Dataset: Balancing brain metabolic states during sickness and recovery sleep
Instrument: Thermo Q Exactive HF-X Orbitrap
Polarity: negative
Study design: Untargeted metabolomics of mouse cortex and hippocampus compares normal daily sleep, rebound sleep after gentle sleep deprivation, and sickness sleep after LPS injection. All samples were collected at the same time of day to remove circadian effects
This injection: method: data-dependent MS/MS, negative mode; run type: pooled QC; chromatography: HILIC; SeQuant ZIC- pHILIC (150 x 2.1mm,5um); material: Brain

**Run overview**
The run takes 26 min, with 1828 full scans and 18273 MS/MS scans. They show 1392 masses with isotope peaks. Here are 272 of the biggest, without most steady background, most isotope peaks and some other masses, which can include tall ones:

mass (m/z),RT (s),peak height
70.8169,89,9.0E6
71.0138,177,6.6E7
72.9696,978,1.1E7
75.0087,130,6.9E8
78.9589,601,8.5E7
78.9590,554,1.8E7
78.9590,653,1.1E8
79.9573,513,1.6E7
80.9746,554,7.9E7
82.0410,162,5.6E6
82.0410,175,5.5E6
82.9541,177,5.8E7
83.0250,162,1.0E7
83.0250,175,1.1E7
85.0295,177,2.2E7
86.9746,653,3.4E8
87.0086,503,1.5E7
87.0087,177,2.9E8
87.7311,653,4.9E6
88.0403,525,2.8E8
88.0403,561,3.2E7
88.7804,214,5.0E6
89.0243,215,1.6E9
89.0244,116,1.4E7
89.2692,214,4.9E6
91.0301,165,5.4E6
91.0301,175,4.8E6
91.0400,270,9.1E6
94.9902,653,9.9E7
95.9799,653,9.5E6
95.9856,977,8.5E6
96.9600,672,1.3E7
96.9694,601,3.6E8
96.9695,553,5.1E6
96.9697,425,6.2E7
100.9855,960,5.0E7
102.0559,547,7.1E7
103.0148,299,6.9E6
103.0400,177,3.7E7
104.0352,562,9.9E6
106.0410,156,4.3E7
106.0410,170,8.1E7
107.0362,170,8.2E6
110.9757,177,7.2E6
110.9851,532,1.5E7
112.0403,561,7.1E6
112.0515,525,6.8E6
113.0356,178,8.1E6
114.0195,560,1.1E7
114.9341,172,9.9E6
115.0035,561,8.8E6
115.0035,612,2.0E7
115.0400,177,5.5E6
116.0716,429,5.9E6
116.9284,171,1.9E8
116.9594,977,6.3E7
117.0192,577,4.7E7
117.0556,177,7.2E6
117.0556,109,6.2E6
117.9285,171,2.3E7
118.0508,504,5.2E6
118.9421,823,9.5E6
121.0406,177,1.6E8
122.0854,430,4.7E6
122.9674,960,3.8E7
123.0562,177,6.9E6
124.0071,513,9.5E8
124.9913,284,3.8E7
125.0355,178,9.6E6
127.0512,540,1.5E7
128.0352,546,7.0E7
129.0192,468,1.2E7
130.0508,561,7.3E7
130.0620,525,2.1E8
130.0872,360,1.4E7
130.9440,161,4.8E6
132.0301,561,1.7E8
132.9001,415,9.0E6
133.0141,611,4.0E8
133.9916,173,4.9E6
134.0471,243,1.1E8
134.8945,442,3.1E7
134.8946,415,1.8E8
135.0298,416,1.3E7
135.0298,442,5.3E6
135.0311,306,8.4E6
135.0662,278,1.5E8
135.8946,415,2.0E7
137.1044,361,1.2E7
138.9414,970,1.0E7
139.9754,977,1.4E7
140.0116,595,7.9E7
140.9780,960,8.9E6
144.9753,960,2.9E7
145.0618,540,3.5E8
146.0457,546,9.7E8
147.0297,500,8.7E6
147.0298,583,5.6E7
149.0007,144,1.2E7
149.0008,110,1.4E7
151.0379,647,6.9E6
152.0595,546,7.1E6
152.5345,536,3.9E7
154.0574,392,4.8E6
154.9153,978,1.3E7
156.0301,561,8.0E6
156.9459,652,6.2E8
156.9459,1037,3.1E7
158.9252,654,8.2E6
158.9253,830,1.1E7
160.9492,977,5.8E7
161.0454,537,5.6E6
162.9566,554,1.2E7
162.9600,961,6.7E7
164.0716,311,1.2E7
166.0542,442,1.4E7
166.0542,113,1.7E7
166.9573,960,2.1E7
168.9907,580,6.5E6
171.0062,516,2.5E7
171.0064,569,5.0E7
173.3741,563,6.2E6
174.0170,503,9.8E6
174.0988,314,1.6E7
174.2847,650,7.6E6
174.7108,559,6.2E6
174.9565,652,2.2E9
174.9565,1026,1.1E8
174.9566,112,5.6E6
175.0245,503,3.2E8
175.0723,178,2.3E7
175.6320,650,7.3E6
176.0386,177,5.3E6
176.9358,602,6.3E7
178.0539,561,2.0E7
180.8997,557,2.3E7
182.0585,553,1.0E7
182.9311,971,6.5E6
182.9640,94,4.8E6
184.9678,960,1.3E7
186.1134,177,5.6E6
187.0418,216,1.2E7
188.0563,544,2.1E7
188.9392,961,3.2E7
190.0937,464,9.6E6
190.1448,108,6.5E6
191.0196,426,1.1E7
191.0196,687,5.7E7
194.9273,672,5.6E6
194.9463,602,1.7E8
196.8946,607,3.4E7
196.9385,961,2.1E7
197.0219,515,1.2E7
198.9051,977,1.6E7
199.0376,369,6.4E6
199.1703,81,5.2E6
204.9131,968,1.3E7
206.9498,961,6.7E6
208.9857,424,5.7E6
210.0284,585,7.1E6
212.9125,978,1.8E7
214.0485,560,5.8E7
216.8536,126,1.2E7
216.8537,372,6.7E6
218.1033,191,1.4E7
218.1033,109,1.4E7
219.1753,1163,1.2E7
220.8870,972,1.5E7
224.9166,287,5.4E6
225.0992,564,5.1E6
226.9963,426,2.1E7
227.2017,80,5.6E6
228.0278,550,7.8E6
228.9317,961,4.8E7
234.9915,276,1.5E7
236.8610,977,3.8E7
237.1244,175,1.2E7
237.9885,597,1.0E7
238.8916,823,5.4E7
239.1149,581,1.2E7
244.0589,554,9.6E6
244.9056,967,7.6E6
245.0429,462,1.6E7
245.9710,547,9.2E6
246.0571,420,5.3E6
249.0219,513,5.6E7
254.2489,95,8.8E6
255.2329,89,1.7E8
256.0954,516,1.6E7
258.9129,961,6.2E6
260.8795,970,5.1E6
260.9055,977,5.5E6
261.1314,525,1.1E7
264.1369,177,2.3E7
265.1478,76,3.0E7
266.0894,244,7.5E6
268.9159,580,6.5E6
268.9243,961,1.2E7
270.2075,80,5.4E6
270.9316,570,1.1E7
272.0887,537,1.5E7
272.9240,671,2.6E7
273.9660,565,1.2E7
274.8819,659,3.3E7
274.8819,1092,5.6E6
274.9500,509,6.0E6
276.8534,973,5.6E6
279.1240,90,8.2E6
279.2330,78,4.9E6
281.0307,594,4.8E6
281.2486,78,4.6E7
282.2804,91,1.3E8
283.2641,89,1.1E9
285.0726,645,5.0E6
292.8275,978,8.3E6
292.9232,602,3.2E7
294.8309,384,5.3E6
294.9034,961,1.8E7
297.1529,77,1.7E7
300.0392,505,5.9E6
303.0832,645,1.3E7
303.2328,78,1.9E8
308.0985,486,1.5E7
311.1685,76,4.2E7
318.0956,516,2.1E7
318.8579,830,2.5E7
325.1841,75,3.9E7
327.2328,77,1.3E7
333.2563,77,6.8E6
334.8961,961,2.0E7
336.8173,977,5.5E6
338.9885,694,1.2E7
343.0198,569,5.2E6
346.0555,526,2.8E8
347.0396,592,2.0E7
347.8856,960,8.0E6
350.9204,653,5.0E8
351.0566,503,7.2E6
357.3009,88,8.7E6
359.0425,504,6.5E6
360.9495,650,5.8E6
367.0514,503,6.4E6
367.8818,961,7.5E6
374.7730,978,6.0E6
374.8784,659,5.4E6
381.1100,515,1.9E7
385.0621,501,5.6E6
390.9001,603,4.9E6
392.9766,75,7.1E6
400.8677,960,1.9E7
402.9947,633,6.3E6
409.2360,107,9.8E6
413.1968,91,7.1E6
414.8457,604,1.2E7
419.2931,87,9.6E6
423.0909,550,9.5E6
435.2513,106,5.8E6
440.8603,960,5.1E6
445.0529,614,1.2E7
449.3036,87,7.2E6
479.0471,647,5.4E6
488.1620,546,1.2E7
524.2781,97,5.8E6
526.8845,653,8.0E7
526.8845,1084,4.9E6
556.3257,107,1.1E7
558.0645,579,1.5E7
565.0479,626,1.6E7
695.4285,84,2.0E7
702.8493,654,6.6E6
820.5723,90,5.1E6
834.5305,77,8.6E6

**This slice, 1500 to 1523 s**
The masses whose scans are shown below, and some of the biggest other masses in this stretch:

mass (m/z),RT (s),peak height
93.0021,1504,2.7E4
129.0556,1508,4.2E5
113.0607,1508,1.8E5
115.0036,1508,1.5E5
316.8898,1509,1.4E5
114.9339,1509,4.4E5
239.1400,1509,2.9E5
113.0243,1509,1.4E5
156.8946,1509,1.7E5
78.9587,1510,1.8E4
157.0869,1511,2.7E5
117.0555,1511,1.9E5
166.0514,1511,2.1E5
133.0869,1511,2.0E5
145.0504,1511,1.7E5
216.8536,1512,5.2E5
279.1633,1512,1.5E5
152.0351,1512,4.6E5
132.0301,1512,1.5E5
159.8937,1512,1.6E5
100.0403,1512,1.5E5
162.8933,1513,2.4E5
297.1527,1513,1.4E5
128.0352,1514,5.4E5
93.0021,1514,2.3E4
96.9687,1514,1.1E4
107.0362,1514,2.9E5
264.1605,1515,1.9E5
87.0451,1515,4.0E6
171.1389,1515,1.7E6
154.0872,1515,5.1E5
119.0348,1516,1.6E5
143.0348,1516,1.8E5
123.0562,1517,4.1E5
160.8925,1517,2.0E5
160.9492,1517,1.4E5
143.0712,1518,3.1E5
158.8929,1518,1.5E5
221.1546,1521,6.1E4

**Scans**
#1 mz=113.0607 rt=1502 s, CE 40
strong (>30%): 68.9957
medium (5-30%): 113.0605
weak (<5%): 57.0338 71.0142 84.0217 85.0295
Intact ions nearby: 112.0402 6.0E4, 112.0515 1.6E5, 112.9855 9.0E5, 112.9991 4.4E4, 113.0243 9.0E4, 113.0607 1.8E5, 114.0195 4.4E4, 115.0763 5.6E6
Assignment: Ion C6H9O2-, likely [M-H]- of C6H10O2; structure open. Much of the strong signal is not assigned to this ion. The spectrum may be mixed.

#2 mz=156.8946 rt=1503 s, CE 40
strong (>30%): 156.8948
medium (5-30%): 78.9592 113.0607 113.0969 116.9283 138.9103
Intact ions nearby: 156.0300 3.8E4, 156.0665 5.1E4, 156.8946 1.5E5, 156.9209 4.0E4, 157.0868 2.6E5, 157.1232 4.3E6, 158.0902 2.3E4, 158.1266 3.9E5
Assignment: Reads as inorganic or metal-containing ion. Confidence 0.80. The spectrum may be mixed.

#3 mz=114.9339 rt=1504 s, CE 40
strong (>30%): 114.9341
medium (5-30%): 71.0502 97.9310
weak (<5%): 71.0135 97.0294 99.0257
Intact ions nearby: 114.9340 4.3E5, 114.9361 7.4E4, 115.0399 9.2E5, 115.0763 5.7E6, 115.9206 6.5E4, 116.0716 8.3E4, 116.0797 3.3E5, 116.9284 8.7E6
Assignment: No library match. No formula scored well. The spectrum may be mixed.

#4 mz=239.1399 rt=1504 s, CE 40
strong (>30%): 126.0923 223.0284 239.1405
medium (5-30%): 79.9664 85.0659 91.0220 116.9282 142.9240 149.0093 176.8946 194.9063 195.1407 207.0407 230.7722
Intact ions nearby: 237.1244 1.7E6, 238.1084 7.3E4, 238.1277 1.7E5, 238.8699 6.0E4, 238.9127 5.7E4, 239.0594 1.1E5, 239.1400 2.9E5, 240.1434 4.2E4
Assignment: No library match. No formula scored well. The spectrum may be mixed.

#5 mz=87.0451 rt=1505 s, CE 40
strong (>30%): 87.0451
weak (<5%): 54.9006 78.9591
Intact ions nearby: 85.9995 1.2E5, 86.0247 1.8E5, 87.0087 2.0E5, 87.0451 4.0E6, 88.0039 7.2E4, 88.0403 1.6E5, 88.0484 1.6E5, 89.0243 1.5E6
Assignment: Composition C4H7O2-; not identified further. Another ion of the same compound would help confirm this.

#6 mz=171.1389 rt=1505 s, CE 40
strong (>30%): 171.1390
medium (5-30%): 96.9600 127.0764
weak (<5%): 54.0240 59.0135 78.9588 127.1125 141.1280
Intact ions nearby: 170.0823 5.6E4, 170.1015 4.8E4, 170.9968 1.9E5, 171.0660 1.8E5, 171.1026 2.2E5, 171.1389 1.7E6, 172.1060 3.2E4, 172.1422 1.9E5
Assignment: Ion C10H19O2-, likely [M-H]- of C10H20O2; structure open.

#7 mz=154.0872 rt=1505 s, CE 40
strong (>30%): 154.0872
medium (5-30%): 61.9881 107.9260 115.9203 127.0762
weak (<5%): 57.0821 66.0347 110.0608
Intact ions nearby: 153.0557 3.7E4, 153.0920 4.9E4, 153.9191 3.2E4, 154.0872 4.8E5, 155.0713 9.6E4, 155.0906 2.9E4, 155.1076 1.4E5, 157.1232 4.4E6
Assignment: Best ion formula, uncertain: C8H12NO2-.

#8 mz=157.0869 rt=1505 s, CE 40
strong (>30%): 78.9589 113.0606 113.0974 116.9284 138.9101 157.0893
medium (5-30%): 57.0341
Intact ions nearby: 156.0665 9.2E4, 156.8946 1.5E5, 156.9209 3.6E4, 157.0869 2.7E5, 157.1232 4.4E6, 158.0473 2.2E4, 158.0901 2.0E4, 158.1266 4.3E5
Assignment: Ion C8H13O3-, likely [M-H]- of C8H14O3; structure open. The spectrum may be mixed.

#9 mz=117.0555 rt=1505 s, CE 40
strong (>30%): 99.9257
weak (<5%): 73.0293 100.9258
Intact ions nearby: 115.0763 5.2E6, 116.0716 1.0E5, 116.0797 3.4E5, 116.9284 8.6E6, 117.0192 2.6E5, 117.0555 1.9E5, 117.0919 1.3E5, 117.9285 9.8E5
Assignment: Best ion formula, uncertain: C5H9O3-. Another ion of the same compound would help confirm this. The spectrum may be mixed.

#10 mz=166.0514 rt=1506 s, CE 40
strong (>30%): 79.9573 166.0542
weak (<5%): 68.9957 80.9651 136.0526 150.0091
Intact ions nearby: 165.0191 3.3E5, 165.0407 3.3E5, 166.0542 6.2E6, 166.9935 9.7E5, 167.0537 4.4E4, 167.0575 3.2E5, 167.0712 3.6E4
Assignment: Ion C5H12NO3S-, likely [M-H]- of C5H13NO3S; structure open. Confidence 0.82.
Possible structures for C5H13NO3S [M-H]- (probability):
  5-aminopentane-1-sulfonic acid, NCCCCCS(=O)(=O)O (0.05)
  2-(propylamino)ethanesulfonic acid, CCCNCCS(=O)(=O)O (0.05)
  2-methyl-1-(methylamino)propane-1-sulfonic acid, CNC(C(C)C)S(=O)(=O)O (0.04)
  3-amino-2-methylbutane-2-sulfonic acid, CC(N)C(C)(C)S(=O)(=O)O (0.04)
  none of these (0.82)
Annotated peaks:
  166.0542 = precursor
  80.9651 = HO3S- (C5H11N lost)

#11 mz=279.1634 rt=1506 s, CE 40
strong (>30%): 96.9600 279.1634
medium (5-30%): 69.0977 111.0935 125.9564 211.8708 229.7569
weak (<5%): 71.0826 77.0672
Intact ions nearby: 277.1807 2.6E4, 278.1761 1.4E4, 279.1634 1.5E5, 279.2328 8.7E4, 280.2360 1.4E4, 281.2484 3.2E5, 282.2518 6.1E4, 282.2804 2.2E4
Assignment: Best ion formula, uncertain: C13H27O4S-. Confidence 0.52. Likely class: Organic sulfuric acids and derivatives.
Possible structures for C13H28O4S [M-H]- (probability):
  tridecyl hydrogen sulfate, CCCCCCCCCCCCCOS(=O)(=O)O (0.20)
  10-methyldodecyl hydrogen sulfate, CCC(C)CCCCCCCCCOS(=O)(=O)O (0.03)
  none of these (0.77)
Annotated peaks:
  279.1634 = precursor
  96.9600 = HO4S-

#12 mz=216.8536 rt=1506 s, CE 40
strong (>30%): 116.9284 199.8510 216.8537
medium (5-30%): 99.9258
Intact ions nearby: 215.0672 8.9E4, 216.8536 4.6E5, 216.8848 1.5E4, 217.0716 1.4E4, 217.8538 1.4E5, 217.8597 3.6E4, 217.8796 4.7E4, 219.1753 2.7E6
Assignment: Reads as inorganic or metal-containing ion. Confidence 0.80.

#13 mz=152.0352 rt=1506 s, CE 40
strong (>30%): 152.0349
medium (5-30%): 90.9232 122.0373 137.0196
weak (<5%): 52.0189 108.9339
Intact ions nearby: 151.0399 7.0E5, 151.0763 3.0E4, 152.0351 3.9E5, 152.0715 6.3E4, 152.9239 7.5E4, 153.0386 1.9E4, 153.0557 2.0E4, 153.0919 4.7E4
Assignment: Composition C7H6NO3-; not identified further. This scan alone may not settle the call.

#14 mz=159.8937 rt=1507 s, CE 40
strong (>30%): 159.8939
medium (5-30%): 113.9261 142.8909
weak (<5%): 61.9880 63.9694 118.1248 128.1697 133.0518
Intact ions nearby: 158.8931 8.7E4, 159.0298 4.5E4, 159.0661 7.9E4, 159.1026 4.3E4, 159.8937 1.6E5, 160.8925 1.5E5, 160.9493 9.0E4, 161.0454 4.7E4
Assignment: Reads as inorganic or metal-containing ion. Confidence 0.80.

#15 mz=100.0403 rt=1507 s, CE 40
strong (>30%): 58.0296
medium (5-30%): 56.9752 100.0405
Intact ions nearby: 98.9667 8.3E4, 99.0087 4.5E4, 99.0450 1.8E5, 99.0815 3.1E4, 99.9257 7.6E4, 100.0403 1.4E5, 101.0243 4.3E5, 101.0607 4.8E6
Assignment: Ion C4H6NO2-, likely [M-H]- of C4H7NO2; structure open. This scan alone may not settle the call. Confidence 0.85.
Possible structures for C4H7NO2 [M-H]- (probability):
  Diacetamide, CC(=O)NC(C)=O (0.31)
  none of these (0.69)
Annotated peaks:
  100.0405 = precursor
  58.0296 = C2H4NO- (C2H2O lost)

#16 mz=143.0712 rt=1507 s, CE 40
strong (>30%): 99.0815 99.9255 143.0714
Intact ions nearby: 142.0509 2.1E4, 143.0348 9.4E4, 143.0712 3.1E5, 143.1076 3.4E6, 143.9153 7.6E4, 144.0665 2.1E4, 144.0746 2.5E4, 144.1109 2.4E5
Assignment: Best ion formula, uncertain: C7H11O3-. The spectrum may be mixed.

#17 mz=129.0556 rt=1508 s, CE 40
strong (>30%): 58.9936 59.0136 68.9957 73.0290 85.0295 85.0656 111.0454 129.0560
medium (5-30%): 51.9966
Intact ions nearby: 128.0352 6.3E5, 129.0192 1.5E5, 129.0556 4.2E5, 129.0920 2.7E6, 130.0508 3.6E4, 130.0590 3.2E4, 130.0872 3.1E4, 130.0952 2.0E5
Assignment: Best ion formula, uncertain: C6H9O3-. Confidence 0.77. The spectrum may be mixed.
Annotated peaks:
  129.0560 = precursor
  111.0454 = C6H7O2- (H2O lost)
  85.0656 = C5H9O- (CO2 lost)
  85.0295 = C4H5O2- (C2H4O lost)
  73.0290 = C3H5O2- (C3H4O lost)
  59.0136 = C2H3O2- (C4H6O lost)

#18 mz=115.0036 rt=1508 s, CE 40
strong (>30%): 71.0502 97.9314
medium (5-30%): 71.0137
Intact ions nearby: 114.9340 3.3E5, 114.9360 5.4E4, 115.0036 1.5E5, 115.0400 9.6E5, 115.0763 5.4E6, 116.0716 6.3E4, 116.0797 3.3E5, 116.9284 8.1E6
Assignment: Composition C4H3O4-; not identified further. The spectrum may be mixed.

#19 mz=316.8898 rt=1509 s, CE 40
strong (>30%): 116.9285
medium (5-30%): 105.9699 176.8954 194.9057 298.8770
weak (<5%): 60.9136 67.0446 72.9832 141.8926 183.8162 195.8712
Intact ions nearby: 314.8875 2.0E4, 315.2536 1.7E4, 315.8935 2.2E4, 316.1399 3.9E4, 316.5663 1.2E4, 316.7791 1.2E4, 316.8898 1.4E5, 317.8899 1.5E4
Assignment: Reads as inorganic or metal-containing ion. Confidence 0.80.

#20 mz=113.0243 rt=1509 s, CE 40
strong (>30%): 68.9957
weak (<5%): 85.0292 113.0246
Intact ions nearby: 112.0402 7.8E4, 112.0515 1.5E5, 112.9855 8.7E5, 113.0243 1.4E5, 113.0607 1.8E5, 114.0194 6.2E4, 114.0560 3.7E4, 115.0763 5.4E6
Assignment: Ion C5H5O3-, likely [M-H]- of C5H6O3; structure open. Much of the strong signal is not assigned to this ion. The spectrum may be mixed.

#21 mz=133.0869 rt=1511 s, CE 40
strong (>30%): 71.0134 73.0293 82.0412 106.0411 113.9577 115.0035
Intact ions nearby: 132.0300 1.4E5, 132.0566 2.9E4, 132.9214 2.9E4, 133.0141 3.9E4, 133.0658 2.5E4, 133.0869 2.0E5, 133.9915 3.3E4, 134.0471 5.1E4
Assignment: Composition C6H13O3-; not identified further.

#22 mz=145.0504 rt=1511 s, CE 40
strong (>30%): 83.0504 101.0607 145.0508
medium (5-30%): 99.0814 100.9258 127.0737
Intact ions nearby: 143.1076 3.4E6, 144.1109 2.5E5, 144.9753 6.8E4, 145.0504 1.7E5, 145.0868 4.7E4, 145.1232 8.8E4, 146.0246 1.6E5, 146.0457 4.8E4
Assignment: Composition C6H9O4-; not identified further. Confidence 1.00. Likely class: Fatty Acyls.
Annotated peaks:
  145.0508 = precursor
  101.0607 = C5H9O2- (CO2 lost)
  83.0504 = C5H7O- (CH2O3 lost)

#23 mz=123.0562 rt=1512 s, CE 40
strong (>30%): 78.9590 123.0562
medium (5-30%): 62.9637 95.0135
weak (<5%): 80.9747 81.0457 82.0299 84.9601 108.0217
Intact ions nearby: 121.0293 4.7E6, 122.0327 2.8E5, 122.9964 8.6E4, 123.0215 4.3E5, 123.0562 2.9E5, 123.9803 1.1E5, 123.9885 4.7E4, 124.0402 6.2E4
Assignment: Ion C6H7N2O-, likely [M-H]- of C6H8N2O; structure open. The spectrum may be mixed.

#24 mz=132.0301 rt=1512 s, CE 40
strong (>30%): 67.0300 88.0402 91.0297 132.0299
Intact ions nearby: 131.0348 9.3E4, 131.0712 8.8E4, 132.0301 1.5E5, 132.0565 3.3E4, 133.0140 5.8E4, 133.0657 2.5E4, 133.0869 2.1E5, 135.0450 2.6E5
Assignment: Composition C4H6NO4-; not identified further. Confidence 1.00. Likely class: Carboxylic acids and derivatives.
Annotated peaks:
  132.0299 = precursor
  88.0402 = C3H6NO2- (CO2 lost)

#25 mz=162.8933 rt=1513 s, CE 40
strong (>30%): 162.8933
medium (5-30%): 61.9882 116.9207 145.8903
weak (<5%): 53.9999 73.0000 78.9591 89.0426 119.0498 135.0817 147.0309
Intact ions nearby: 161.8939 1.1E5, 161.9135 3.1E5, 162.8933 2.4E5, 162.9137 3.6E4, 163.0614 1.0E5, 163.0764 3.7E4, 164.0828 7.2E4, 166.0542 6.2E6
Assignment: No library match. No formula scored well. The spectrum may be mixed.

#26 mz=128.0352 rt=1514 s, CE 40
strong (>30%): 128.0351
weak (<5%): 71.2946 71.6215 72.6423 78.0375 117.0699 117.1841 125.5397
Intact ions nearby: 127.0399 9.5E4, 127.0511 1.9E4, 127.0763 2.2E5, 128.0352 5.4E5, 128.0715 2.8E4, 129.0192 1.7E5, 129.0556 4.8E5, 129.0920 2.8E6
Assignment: Composition C5H6NO3-; not identified further. This scan alone may not settle the call.

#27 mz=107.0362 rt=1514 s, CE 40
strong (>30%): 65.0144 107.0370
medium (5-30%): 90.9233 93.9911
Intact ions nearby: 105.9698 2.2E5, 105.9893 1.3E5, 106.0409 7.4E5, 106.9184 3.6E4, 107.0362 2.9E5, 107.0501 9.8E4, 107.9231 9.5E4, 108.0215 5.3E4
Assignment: Ion C4H3N4-, likely [M-H]- of C4H4N4; structure open. Confidence 0.98.
Annotated peaks:
  107.0370 = precursor
  65.0144 = C3HN2- (CH2N2 lost)

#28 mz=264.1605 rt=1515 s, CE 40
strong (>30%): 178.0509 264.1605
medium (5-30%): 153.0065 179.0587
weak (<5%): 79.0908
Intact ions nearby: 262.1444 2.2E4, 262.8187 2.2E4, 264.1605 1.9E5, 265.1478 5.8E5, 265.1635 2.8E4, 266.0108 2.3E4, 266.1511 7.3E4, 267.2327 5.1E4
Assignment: Ion C15H22NO3-, likely [M-H]- of C15H23NO3; structure open. Confidence 0.98.
Annotated peaks:
  264.1605 = precursor
  178.0509 = C9H8NO3- (C6H14 lost)

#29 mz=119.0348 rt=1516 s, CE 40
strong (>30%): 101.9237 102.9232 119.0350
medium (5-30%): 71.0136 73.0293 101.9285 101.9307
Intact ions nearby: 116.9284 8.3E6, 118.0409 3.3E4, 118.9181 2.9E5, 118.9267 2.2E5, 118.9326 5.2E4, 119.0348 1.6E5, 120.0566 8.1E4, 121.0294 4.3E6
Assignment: Reads as inorganic or metal-containing ion. Confidence 0.80. The spectrum may be mixed.

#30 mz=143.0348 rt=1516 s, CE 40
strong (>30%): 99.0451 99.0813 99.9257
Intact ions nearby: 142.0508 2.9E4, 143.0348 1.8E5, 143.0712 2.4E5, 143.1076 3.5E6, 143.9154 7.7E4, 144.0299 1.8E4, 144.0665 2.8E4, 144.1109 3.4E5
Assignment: Composition C6H7O4-; not identified further. The spectrum may be mixed.

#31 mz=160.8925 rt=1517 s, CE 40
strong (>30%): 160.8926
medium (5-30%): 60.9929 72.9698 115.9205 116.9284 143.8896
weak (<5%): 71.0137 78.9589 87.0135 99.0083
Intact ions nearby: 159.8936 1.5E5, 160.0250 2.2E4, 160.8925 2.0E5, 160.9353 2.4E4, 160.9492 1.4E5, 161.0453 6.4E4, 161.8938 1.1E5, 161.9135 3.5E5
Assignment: Reads as inorganic or metal-containing ion. Confidence 0.80. The spectrum may be mixed.

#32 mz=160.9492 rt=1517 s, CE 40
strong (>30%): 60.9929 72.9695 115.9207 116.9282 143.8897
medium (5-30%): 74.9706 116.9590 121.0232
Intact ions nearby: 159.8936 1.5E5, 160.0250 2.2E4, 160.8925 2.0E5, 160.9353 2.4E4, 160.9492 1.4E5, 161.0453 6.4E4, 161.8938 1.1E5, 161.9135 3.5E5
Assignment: Reads as inorganic or metal-containing ion. Confidence 0.80. The spectrum may be mixed.

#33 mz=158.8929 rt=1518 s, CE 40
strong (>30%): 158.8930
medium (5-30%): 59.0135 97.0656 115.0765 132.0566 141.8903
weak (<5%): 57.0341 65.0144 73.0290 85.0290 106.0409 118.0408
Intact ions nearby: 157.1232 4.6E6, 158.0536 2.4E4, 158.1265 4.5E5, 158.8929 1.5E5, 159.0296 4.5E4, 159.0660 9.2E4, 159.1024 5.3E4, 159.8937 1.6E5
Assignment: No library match. No formula scored well. The spectrum may be mixed.

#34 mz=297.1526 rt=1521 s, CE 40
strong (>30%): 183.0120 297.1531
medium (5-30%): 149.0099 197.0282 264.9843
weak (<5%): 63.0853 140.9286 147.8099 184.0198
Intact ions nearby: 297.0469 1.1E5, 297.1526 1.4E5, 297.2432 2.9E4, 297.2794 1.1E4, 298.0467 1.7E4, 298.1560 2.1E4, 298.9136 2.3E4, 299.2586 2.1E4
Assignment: Composition C16H25O3S-; not identified further. Confidence 0.97. Likely class: Benzene and substituted derivatives.
Annotated peaks:
  297.1531 = precursor
  197.0282 = C9H9O3S-
  184.0198 = C8H8O3S-•
  183.0120 = C8H7O3S-

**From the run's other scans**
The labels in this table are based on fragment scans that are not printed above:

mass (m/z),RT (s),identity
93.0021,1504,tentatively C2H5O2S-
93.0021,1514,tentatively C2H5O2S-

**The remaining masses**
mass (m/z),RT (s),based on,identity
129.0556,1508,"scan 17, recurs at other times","tentatively C6H9O3- (the spectrum may be mixed) (perhaps background, or a peak's tail)"
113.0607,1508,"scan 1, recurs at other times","probably C6H10O2 [M-H]- (the spectrum may be mixed) (perhaps background, or a peak's tail)"
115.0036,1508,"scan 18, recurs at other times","probably C4H3O4- (the spectrum may be mixed) (perhaps background, or a peak's tail)"
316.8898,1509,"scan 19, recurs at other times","probably an inorganic or metal-containing ion (perhaps background, or a peak's tail)"
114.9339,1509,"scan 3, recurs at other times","no label (perhaps background, or a peak's tail)"
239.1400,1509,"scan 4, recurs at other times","no label (perhaps background, or a peak's tail)"
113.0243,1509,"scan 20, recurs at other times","probably C5H6O3 [M-H]- (the spectrum may be mixed) (perhaps background, or a peak's tail)"
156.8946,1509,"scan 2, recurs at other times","probably an inorganic or metal-containing ion (perhaps background, or a peak's tail)"
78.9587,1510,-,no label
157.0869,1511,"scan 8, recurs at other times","probably C8H14O3 [M-H]- (the spectrum may be mixed) (perhaps background, or a peak's tail)"
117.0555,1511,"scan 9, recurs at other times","tentatively C5H9O3- (the spectrum may be mixed) (perhaps background, or a peak's tail)"
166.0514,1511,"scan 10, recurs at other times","probably C5H13NO3S [M-H]- (perhaps background, or a peak's tail)"
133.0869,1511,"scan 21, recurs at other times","probably C6H13O3- (perhaps background, or a peak's tail)"
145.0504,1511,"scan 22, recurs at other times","C6H9O4- (perhaps background, or a peak's tail)"
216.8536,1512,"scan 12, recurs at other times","probably an inorganic or metal-containing ion (perhaps background, or a peak's tail)"
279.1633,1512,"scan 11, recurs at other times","tentatively C13H27O4S- (perhaps background, or a peak's tail)"
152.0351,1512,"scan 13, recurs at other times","probably C7H6NO3- (perhaps background, or a peak's tail)"
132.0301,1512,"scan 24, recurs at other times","C4H6NO4- (perhaps background, or a peak's tail)"
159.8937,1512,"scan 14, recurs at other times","probably an inorganic or metal-containing ion (perhaps background, or a peak's tail)"
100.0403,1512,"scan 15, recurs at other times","probably C4H7NO2 [M-H]- (perhaps background, or a peak's tail)"
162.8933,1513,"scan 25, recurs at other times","no label (perhaps background, or a peak's tail)"
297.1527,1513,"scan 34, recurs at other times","C16H25O3S- (perhaps background, or a peak's tail)"
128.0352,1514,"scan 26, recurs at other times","probably C5H6NO3- (perhaps background, or a peak's tail)"
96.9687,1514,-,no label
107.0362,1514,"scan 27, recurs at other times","probably C4H4N4 [M-H]- (perhaps background, or a peak's tail)"
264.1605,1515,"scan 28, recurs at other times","probably C15H23NO3 [M-H]- (perhaps background, or a peak's tail)"
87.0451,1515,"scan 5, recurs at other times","probably C4H7O2- (perhaps background, or a peak's tail)"
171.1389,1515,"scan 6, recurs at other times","probably C10H20O2 [M-H]- (perhaps background, or a peak's tail)"
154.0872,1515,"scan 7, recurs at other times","tentatively C8H12NO2- (perhaps background, or a peak's tail)"
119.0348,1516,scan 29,probably an inorganic or metal-containing ion
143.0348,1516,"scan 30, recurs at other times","probably C6H7O4- (the spectrum may be mixed) (perhaps background, or a peak's tail)"
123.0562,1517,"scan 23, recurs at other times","probably C6H8N2O [M-H]- (the spectrum may be mixed) (perhaps background, or a peak's tail)"
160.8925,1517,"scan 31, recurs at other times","probably an inorganic or metal-containing ion (perhaps background, or a peak's tail)"
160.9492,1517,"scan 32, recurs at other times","probably an inorganic or metal-containing ion (perhaps background, or a peak's tail)"
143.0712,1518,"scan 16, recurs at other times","tentatively C7H11O3- (the spectrum may be mixed) (perhaps background, or a peak's tail)"
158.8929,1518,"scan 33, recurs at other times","no label (perhaps background, or a peak's tail)"
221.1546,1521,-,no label